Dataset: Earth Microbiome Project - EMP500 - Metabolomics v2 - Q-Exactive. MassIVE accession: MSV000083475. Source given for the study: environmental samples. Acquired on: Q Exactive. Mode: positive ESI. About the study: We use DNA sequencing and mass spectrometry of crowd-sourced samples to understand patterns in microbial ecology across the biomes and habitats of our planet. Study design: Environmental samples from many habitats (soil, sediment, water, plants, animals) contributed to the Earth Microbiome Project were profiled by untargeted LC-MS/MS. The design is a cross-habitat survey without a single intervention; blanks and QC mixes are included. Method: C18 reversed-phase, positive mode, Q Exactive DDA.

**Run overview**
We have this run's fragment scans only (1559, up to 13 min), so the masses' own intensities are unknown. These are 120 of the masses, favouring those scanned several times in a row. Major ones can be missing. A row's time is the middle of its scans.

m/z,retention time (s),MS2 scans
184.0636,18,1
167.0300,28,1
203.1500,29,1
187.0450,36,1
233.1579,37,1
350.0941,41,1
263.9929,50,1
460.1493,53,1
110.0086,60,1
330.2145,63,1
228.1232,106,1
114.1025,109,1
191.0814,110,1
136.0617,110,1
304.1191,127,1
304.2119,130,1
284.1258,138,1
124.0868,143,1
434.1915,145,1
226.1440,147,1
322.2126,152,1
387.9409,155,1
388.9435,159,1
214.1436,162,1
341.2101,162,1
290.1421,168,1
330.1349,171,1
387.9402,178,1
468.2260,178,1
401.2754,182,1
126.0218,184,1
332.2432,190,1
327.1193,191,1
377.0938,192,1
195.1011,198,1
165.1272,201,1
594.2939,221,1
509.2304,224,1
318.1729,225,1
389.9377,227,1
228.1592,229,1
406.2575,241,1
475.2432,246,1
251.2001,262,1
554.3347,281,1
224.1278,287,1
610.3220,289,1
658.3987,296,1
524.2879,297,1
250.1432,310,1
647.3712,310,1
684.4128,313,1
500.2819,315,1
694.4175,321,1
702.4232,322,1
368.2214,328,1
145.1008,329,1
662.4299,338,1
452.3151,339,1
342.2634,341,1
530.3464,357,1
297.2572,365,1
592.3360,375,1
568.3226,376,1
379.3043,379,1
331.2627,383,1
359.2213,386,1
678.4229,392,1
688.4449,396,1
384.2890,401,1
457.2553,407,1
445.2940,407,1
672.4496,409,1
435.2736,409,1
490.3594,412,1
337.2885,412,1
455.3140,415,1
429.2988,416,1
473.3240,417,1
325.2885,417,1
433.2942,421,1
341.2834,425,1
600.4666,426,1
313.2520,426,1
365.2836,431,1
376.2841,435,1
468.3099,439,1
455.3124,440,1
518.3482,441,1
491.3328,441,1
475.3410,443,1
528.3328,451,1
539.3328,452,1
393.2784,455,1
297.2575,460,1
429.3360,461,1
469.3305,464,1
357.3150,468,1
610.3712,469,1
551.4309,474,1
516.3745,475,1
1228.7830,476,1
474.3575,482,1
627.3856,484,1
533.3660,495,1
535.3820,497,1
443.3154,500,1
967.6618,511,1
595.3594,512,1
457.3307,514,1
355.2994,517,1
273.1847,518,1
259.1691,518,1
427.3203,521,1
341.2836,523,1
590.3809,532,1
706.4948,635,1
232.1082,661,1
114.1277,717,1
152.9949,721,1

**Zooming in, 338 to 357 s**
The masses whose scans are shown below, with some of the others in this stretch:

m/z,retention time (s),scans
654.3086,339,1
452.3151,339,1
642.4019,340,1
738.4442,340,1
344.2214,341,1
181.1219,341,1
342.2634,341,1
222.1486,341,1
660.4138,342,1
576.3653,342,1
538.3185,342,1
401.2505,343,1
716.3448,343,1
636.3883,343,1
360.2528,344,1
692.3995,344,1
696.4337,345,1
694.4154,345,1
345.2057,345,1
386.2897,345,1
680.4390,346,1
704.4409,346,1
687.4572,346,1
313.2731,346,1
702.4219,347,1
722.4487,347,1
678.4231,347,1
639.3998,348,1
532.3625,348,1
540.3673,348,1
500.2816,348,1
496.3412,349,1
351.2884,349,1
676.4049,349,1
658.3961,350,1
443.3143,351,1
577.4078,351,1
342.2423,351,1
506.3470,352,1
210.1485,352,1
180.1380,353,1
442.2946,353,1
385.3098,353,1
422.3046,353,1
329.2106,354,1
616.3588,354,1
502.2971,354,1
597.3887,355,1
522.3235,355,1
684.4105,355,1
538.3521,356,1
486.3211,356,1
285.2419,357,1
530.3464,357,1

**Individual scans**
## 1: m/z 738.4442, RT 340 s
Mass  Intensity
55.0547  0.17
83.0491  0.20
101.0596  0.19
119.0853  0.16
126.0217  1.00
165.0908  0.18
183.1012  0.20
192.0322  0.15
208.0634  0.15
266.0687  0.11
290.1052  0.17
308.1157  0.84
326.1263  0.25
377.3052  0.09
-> Formula candidates: C36H68NO12S+, score 0.53. If C36H68NO12S+: assigned product ions: 377.3052 C24H41O3+, 326.1263 C12H24NO7S+, 308.1157 C12H22NO6S+, 290.1052 C12H20NO5S+, 266.0687 C9H16NO6S+, 208.0634 C7H14NO4S+, 192.0322 C6H10NO4S+, 183.1012 C10H15O3+, 165.0908 C10H13O2+, 119.0853 C9H11+, 101.0596 C5H9O2+, 83.0491 C5H7O+, 55.0547 C4H7+.

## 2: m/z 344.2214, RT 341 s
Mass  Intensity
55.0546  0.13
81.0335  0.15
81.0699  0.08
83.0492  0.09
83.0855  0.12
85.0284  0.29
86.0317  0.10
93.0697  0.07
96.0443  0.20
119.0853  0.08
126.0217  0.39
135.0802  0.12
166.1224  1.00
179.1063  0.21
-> Low-mass fragments fit 166.1224 C10H16NO+, 135.0802 C9H11O+, 119.0853 C9H11+, 96.0443 C5H6NO+, 93.0697 C7H9+, 85.0284 C4H5O2+, 83.0855 C6H11+, 83.0492 C5H7O+, 81.0699 C6H9+, 81.0335 C5H5O+, 55.0546 C4H7+.

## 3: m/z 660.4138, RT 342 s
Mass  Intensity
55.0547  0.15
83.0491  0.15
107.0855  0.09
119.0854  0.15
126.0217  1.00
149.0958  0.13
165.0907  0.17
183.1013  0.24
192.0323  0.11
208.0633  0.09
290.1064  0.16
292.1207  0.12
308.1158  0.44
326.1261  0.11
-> Low-mass fragments fit 149.0958 C10H13O+, 119.0854 C9H11+, 107.0855 C8H11+, 83.0491 C5H7O+, 55.0547 C4H7+.

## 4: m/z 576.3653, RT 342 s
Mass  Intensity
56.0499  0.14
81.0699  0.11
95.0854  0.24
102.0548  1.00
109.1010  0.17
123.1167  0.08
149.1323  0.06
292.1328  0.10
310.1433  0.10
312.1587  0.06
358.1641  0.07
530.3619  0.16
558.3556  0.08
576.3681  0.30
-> Low-mass fragments fit 149.1323 C11H17+, 109.1010 C8H13+, 102.0548 C4H8NO2+, 95.0854 C7H11+, 81.0699 C6H9+, 56.0499 C3H6N+. Formula candidates: C34H51NNaO5+, score 0.21.

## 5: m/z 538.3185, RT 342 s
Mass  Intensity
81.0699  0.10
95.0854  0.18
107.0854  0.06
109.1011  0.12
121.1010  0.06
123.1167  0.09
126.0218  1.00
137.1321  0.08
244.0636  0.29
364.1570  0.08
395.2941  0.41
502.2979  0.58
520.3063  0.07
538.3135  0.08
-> C29H48NO6S+; most likely C29H47NO6S as [M+H]+. No structure assigned. (p = 0.77).
Assigned peaks:
  81.0699 C6H9+
  95.0854 C7H11+
  107.0854 C8H11+
  109.1011 C8H13+
  126.0218 C2H8NO3S+
  137.1321 C10H17+
  244.0636 C10H14NO4S+
  364.1570 C19H26NO4S+
  395.2941 C27H39O2+
  502.2979 C29H44NO4S+ (loss of 2 H2O)
  538.3135 precursor

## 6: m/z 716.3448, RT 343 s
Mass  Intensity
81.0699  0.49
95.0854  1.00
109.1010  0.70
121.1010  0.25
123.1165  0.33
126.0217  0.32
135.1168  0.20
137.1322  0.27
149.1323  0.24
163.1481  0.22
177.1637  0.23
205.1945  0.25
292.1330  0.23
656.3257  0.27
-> Losses from the precursor: C2H4O2 to 656.3257. Low-mass fragments fit 163.1481 C12H19+, 149.1323 C11H17+, 137.1322 C10H17+, 109.1010 C8H13+, 95.0854 C7H11+, 81.0699 C6H9+. Formula candidates: C38H54NO10S+, score 0.44.

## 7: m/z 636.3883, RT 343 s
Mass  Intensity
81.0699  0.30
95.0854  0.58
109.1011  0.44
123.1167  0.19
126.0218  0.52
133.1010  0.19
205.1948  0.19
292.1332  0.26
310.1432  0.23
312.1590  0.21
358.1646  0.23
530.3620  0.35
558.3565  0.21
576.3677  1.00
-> Losses from the precursor: C2H4O2 to 576.3677. Low-mass fragments fit 109.1011 C8H13+, 95.0854 C7H11+, 81.0699 C6H9+.

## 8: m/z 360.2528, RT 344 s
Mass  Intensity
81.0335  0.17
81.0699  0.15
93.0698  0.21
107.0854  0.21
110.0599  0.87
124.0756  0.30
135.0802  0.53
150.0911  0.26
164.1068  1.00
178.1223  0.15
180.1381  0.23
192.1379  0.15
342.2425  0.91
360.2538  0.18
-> C22H34NO3+; most likely C22H33NO3 as [M+H]+. No structure assigned. (p = 0.90). Likely class: Prenol lipids.
Assigned peaks:
  81.0335 C5H5O+
  81.0699 C6H9+
  93.0698 C7H9+
  107.0854 C8H11+
  110.0599 C6H8NO+
  124.0756 C7H10NO+
  135.0802 C9H11O+
  150.0911 C9H12NO+
  164.1068 C10H14NO+
  178.1223 C11H16NO+
  180.1381 C11H18NO+
  192.1379 C12H18NO+
  342.2425 C22H32NO2+ (loss of H2O)
  360.2538 precursor

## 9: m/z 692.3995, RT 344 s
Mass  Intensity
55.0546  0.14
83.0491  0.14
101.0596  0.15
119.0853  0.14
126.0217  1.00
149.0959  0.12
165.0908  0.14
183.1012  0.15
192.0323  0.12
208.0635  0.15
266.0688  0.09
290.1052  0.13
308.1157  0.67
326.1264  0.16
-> Low-mass fragments fit 149.0959 C10H13O+, 119.0853 C9H11+, 101.0596 C5H9O2+, 83.0491 C5H7O+, 55.0546 C4H7+.

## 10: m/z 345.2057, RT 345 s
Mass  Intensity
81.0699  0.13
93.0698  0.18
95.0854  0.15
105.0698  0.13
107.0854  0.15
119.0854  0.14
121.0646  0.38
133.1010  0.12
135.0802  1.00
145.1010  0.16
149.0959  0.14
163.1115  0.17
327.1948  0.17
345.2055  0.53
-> Ion formula C21H29O4+; adduct and structure open. (p = 1.00).
Assigned peaks:
  81.0699 C6H9+
  93.0698 C7H9+
  95.0854 C7H11+
  105.0698 C8H9+
  107.0854 C8H11+
  119.0854 C9H11+
  121.0646 C8H9O+
  135.0802 C9H11O+
  145.1010 C11H13+
  149.0959 C10H13O+
  163.1115 C11H15O+
  327.1948 C21H27O3+ (loss of H2O)
  345.2055 precursor

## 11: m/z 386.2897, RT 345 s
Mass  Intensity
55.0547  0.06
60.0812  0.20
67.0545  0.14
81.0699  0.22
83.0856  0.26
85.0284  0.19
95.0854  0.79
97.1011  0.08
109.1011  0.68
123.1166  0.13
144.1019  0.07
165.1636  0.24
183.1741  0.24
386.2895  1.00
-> C21H40NO5+; most likely C21H39NO5 as [M+H]+. No structure assigned. (p = 0.82).
Assigned peaks:
  55.0547 C4H7+
  60.0812 C3H10N+
  67.0545 C5H7+
  81.0699 C6H9+
  83.0856 C6H11+
  85.0284 C4H5O2+
  95.0854 C7H11+
  97.1011 C7H13+
  109.1011 C8H13+
  144.1019 C7H14NO2+
  165.1636 C12H21+
  183.1741 C12H23O+
  386.2895 precursor

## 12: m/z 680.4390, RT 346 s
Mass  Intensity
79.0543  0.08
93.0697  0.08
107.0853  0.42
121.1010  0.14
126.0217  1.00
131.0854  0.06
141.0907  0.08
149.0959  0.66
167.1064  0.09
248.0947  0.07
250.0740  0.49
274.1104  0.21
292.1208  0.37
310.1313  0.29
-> Tentative composition C34H66NO10S+. This ion alone may not settle the call. (p = 0.62).
Assigned peaks:
  79.0543 C6H7+
  93.0697 C7H9+
  107.0853 C8H11+
  126.0217 C2H8NO3S+
  131.0854 C10H11+
  141.0907 C8H13O2+
  149.0959 C10H13O+
  167.1064 C10H15O2+
  248.0947 C10H18NO4S+
  250.0740 C9H16NO5S+
  274.1104 C12H20NO4S+
  292.1208 C12H22NO5S+
  310.1313 C12H24NO6S+

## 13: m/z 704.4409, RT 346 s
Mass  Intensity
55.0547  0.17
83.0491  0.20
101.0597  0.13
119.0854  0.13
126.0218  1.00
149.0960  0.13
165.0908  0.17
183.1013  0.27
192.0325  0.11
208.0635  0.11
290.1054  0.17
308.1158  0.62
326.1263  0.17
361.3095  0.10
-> Tentative composition C36H66NO10S+. This ion alone may not settle the call. (p = 0.77).
Assigned peaks:
  55.0547 C4H7+
  83.0491 C5H7O+
  101.0597 C5H9O2+
  119.0854 C9H11+
  126.0218 C2H8NO3S+
  149.0960 C10H13O+
  165.0908 C10H13O2+
  183.1013 C10H15O3+
  192.0325 C6H10NO4S+
  208.0635 C7H14NO4S+
  290.1054 C12H20NO5S+
  308.1158 C12H22NO6S+
  326.1263 C12H24NO7S+
  361.3095 C24H41O2+

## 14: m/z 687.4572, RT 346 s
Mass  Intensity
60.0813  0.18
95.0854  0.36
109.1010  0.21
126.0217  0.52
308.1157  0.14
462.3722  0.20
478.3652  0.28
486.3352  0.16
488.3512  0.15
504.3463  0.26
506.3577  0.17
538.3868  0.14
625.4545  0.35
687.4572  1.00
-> Low-mass fragments fit 109.1010 C8H13+, 95.0854 C7H11+, 60.0813 C3H10N+.

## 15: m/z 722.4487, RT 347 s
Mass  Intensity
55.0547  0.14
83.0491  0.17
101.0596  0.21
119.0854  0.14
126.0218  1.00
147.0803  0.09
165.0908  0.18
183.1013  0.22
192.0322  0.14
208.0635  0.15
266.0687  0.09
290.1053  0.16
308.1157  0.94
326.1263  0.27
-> [M+H]+ of C36H67NO11S; a weak lead is Carteriosulfonic acid A, CCCCCC=CC(O)CCCCCC=CC(O)CCCCCCCC(=O)OC(C)CC(O)C(O)CC(O)CCC(=O)NCCS(=O)(=O)O or something close to it. (p = 0.52).
Ranked candidates for C36H67NO11S [M+H]+:
  Carteriosulfonic acid A, CCCCCC=CC(O)CCCCCC=CC(O)CCCCCCCC(=O)OC(C)CC(O)C(O)CC(O)CCC(=O)NCCS(=O)(=O)O: 0.22
  something else: 0.78
Assigned peaks:
  55.0547 C4H7+
  83.0491 C5H7O+
  101.0596 C5H9O2+
  119.0854 C9H11+
  126.0218 C2H8NO3S+
  147.0803 C10H11O+
  165.0908 C10H13O2+
  183.1013 C10H15O3+
  192.0322 C6H10NO4S+
  208.0635 C7H14NO4S+
  266.0687 C9H16NO6S+
  290.1053 C12H20NO5S+
  308.1157 C12H22NO6S+
  326.1263 C12H24NO7S+

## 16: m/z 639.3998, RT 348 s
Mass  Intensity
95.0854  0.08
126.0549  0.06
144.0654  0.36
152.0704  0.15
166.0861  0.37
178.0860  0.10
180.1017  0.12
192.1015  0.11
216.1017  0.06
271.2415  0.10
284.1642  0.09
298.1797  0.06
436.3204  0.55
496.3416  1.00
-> Losses from the precursor: C8H13NO5 to 436.3204. Low-mass fragments fit 152.0704 C8H10NO2+, 144.0654 C6H10NO3+, 126.0549 C6H8NO2+, 95.0854 C7H11+. Formula candidates: C37H55N2O7+, score 0.30.

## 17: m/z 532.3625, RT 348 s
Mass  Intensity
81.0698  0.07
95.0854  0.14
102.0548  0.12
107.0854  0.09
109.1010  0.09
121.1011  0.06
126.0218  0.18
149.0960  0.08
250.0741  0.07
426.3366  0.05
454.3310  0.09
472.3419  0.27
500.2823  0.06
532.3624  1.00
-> Ion formula C31H50NO6+; adduct and structure open. (p = 0.97).
Assigned peaks:
  81.0698 C6H9+
  95.0854 C7H11+
  102.0548 C4H8NO2+
  107.0854 C8H11+
  109.1010 C8H13+
  149.0960 C10H13O+
  426.3366 C28H44NO2+
  454.3310 C29H44NO3+ (loss of C2H6O3)
  472.3419 C29H46NO4+ (loss of C2H4O2)
  532.3624 precursor

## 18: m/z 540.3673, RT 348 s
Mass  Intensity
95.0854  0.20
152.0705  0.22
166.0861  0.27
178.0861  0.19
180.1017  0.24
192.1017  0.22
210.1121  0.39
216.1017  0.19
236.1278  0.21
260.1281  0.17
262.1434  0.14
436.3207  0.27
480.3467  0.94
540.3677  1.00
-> Ion formula C33H50NO5+; adduct and structure open. (p = 0.94).
Assigned peaks:
  95.0854 C7H11+
  152.0705 C8H10NO2+
  166.0861 C9H12NO2+
  178.0861 C10H12NO2+
  180.1017 C10H14NO2+
  192.1017 C11H14NO2+
  210.1121 C11H16NO3+
  216.1017 C13H14NO2+
  236.1278 C13H18NO3+
  260.1281 C15H18NO3+
  262.1434 C15H20NO3+
  436.3207 C29H42NO2+
  480.3467 C31H46NO3+ (loss of C2H4O2)
  540.3677 precursor

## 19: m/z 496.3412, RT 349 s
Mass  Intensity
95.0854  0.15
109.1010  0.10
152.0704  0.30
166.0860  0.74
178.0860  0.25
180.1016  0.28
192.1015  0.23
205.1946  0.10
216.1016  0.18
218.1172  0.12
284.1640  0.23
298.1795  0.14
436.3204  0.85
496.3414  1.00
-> Ion formula C31H46NO4+; adduct and structure open. (p = 0.99).
Assigned peaks:
  95.0854 C7H11+
  109.1010 C8H13+
  152.0704 C8H10NO2+
  166.0860 C9H12NO2+
  178.0860 C10H12NO2+
  180.1016 C10H14NO2+
  192.1015 C11H14NO2+
  205.1946 C15H25+
  216.1016 C13H14NO2+
  218.1172 C13H16NO2+
  284.1640 C18H22NO2+
  298.1795 C19H24NO2+
  436.3204 C29H42NO2+ (loss of C2H4O2)
  496.3414 precursor

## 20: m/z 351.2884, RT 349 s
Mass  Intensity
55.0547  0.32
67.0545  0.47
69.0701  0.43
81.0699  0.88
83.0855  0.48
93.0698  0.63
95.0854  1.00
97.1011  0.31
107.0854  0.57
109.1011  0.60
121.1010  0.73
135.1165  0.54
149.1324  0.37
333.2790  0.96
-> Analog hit: FA 18:2;O | [M+H]+ | delta +54.0470 | +C4H6. Ion C22H39O3+, neutral C22H38O3. The link is tentative.
Assigned peaks:
  55.0547 C4H7+
  67.0545 C5H7+
  69.0701 C5H9+
  81.0699 C6H9+
  83.0855 C6H11+
  93.0698 C7H9+
  95.0854 C7H11+
  97.1011 C7H13+
  107.0854 C8H11+
  109.1011 C8H13+
  149.1324 C11H17+
  333.2790 C22H37O2+ (loss of H2O)

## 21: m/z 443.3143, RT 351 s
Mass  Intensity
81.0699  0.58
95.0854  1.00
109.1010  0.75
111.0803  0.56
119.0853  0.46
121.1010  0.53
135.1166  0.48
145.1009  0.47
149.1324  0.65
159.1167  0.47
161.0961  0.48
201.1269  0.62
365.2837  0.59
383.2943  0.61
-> Ion formula C28H43O4+; adduct and structure open. (p = 0.90).
Assigned peaks:
  81.0699 C6H9+
  95.0854 C7H11+
  109.1010 C8H13+
  111.0803 C7H11O+
  119.0853 C9H11+
  145.1009 C11H13+
  149.1324 C11H17+
  159.1167 C12H15+
  161.0961 C11H13O+
  201.1269 C14H17O+
  365.2837 C26H37O+ (loss of C2H6O3)
  383.2943 C26H39O2+ (loss of C2H4O2)

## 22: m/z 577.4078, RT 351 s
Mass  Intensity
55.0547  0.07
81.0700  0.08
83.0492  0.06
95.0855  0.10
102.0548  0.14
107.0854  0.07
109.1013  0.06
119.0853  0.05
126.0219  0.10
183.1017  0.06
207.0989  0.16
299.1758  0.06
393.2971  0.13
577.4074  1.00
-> Low-mass fragments fit 119.0853 C9H11+, 109.1013 C8H13+, 107.0854 C8H11+, 102.0548 C4H8NO2+, 95.0855 C7H11+, 83.0492 C5H7O+, 81.0700 C6H9+, 55.0547 C4H7+.

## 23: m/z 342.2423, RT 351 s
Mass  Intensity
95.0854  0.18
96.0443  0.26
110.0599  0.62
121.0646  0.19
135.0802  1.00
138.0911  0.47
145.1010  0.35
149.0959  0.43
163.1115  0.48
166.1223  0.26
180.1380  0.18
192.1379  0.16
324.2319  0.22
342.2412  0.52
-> Ion formula C22H32NO2+; adduct and structure open. (p = 0.99).
Assigned peaks:
  95.0854 C7H11+
  96.0443 C5H6NO+
  110.0599 C6H8NO+
  121.0646 C8H9O+
  135.0802 C9H11O+
  138.0911 C8H12NO+
  145.1010 C11H13+
  149.0959 C10H13O+
  163.1115 C11H15O+
  166.1223 C10H16NO+
  180.1380 C11H18NO+
  192.1379 C12H18NO+
  324.2319 C22H30NO+ (loss of H2O)
  342.2412 precursor

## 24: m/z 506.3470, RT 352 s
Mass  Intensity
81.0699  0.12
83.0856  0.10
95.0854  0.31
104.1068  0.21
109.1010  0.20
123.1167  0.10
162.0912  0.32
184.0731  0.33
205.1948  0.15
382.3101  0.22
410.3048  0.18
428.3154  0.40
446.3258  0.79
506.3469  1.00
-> The ion is best explained as C29H48NO6+.
Assigned peaks:
  81.0699 C6H9+
  83.0856 C6H11+
  95.0854 C7H11+
  104.1068 C5H14NO+
  109.1010 C8H13+
  162.0912 C10H12NO+
  205.1948 C15H25+
  382.3101 C26H40NO+
  410.3048 C27H40NO2+
  428.3154 C27H42NO3+ (loss of C2H6O3)
  446.3258 C27H44NO4+ (loss of C2H4O2)
  506.3469 precursor

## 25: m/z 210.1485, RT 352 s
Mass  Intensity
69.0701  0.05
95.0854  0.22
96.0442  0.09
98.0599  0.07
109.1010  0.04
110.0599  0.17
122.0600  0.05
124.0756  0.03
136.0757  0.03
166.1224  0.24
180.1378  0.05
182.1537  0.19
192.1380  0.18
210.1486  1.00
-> Ion formula C12H20NO2+; adduct and structure open. (p = 0.99).
Assigned peaks:
  69.0701 C5H9+
  95.0854 C7H11+
  96.0442 C5H6NO+
  98.0599 C5H8NO+
  109.1010 C8H13+
  110.0599 C6H8NO+
  122.0600 C7H8NO+ (loss of C5H12O)
  124.0756 C7H10NO+ (loss of C5H10O)
  136.0757 C8H10NO+ (loss of C4H10O)
  166.1224 C10H16NO+ (loss of C2H4O)
  180.1378 C11H18NO+ (loss of CH2O)
  182.1537 C11H20NO+ (loss of CO)
  192.1380 C12H18NO+ (loss of H2O)
  210.1486 precursor

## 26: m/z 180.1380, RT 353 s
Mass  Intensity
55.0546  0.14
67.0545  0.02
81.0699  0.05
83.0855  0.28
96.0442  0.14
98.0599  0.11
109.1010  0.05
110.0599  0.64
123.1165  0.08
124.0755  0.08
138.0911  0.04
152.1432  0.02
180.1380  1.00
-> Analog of *NCCCCC with * = one 10:3 acyl chain; mass difference -56.0626, -C4H8. Likely C11H17NO, observed as [M+H]+. Most simply C4H8 fewer (shorter chain), position undetermined.
Assigned peaks:
  55.0546 C4H7+
  67.0545 C5H7+
  81.0699 C6H9+ (loss of C5H9NO)
  83.0855 C6H11+ (loss of C5H7NO)
  96.0442 C5H6NO+ (loss of C6H12)
  98.0599 C5H8NO+ (loss of C6H10)
  109.1010 C8H13+ (loss of C3H5NO)
  110.0599 C6H8NO+ (loss of C5H10)
  124.0755 C7H10NO+ (loss of C4H8)
  138.0911 C8H12NO+ (loss of C3H6)
  152.1432 C10H18N+ (loss of CO)
  180.1380 precursor

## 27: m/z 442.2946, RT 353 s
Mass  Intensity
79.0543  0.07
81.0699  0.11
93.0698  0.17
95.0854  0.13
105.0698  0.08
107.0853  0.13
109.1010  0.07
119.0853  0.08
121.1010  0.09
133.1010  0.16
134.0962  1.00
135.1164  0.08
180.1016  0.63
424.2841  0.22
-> Ion formula C27H40NO4+; adduct and structure open. (p = 1.00). Likely class: Macrolide lactams.
Assigned peaks:
  79.0543 C6H7+
  81.0699 C6H9+
  93.0698 C7H9+
  95.0854 C7H11+
  105.0698 C8H9+
  107.0853 C8H11+
  109.1010 C8H13+
  119.0853 C9H11+
  134.0962 C9H12N+
  180.1016 C10H14NO2+
  424.2841 C27H38NO3+ (loss of H2O)

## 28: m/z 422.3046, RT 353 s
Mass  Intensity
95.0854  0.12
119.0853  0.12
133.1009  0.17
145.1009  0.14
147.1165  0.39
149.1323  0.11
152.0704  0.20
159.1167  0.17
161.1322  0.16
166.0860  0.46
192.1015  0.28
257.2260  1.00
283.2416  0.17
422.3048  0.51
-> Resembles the [M+H]+ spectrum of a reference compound (CC(C=CC1=C(C)CCCC1(C)C)=CC=CC(C)=CCNC(Cc1ccccc1)C(=O)O, m/z 434.3054); the precursor differs by -C. Ion C28H40NO2+, neutral C28H39NO2. The scaffold is a hypothesis.
Assigned peaks:
  95.0854 C7H11+
  119.0853 C9H11+
  145.1009 C11H13+
  147.1165 C11H15+
  149.1323 C11H17+
  159.1167 C12H15+
  161.1322 C12H17+
  166.0860 C9H12NO2+
  257.2260 C19H29+
  422.3048 precursor

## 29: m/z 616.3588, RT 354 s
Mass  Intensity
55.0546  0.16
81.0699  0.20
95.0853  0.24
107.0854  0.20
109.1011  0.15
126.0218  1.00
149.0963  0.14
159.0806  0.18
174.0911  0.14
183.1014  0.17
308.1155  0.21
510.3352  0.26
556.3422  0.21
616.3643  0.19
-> Low-mass fragments fit 149.0963 C10H13O+, 109.1011 C8H13+, 107.0854 C8H11+, 95.0853 C7H11+, 81.0699 C6H9+, 55.0546 C4H7+.

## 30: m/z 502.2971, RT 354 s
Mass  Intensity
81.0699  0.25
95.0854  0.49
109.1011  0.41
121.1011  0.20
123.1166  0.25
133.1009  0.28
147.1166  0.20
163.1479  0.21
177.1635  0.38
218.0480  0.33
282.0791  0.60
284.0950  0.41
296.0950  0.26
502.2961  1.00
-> Formula candidates: C29H44NO4S+, score 0.67. The first would be C29H43NO4S as [M+H]+. If C29H44NO4S+: assigned ions: 296.0950 C14H18NO4S+, 284.0950 C13H18NO4S+, 282.0791 C13H16NO4S+, 218.0480 C8H12NO4S+, 177.1635 C13H21+, 163.1479 C12H19+, 147.1166 C11H15+, 109.1011 C8H13+, 95.0854 C7H11+, 81.0699 C6H9+.

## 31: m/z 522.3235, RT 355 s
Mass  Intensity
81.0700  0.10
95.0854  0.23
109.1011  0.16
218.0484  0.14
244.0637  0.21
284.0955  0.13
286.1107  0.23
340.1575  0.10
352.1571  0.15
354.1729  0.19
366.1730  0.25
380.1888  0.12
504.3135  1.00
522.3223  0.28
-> Level 4: C29H48NO5S+.
Assigned peaks:
  81.0700 C6H9+
  95.0854 C7H11+
  109.1011 C8H13+
  218.0484 C8H12NO4S+
  244.0637 C10H14NO4S+
  284.0955 C13H18NO4S+
  286.1107 C13H20NO4S+
  340.1575 C17H26NO4S+
  352.1571 C18H26NO4S+
  354.1729 C18H28NO4S+
  366.1730 C19H28NO4S+
  380.1888 C20H30NO4S+
  504.3135 C29H46NO4S+ (loss of H2O)
  522.3223 precursor

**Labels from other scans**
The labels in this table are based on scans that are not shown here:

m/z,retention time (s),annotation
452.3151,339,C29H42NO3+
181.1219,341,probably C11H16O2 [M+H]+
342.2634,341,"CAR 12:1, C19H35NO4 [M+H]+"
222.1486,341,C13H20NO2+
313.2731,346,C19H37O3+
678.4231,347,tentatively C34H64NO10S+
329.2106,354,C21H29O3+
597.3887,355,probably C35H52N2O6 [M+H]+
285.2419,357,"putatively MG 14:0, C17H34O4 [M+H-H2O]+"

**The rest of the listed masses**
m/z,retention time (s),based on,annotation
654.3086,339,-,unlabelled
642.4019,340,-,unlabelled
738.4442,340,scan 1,unlabelled
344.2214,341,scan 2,unlabelled
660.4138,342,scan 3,unlabelled
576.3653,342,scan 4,unlabelled
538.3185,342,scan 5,probably C29H47NO6S [M+H]+
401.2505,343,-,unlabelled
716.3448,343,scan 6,unlabelled
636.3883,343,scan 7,unlabelled
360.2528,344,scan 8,probably C22H33NO3 [M+H]+
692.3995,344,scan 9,unlabelled
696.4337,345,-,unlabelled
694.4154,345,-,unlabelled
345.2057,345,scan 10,C21H29O4+
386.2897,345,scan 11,probably C21H39NO5 [M+H]+
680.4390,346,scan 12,tentatively C34H66NO10S+
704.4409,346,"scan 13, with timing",probably [M+H-H2O]+ of the molecule that gives 722.4487 (tentatively Carteriosulfonic acid A or an isomer)
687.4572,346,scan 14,unlabelled
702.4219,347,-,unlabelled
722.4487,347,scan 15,"tentatively Carteriosulfonic acid A or an isomer, C36H67NO11S [M+H]+"
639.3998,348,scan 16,unlabelled
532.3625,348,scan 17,C31H50NO6+
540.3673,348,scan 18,C33H50NO5+
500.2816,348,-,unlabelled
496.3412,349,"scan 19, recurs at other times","C31H46NO4+ (perhaps background, or a peak's tail)"
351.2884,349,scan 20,probably C22H38O3 [M+H]+
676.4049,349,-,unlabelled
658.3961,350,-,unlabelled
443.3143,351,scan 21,C28H43O4+
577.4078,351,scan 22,unlabelled
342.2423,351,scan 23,C22H32NO2+
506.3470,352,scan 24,C29H48NO6+
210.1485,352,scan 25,C12H20NO2+
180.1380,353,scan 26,probably C11H17NO [M+H]+
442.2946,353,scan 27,C27H40NO4+
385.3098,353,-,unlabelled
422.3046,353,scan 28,probably C28H39NO2 [M+H]+
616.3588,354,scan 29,unlabelled
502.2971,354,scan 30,unlabelled
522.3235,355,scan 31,C29H48NO5S+
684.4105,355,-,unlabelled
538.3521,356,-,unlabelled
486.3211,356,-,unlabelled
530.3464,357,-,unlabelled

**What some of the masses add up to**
- At 347 s, 2 masses probably come from one molecule, tentatively Carteriosulfonic acid A or an isomer (C36H67NO11S): 722.4487 [M+H]+ and 704.4409 [M+H-H2O]+.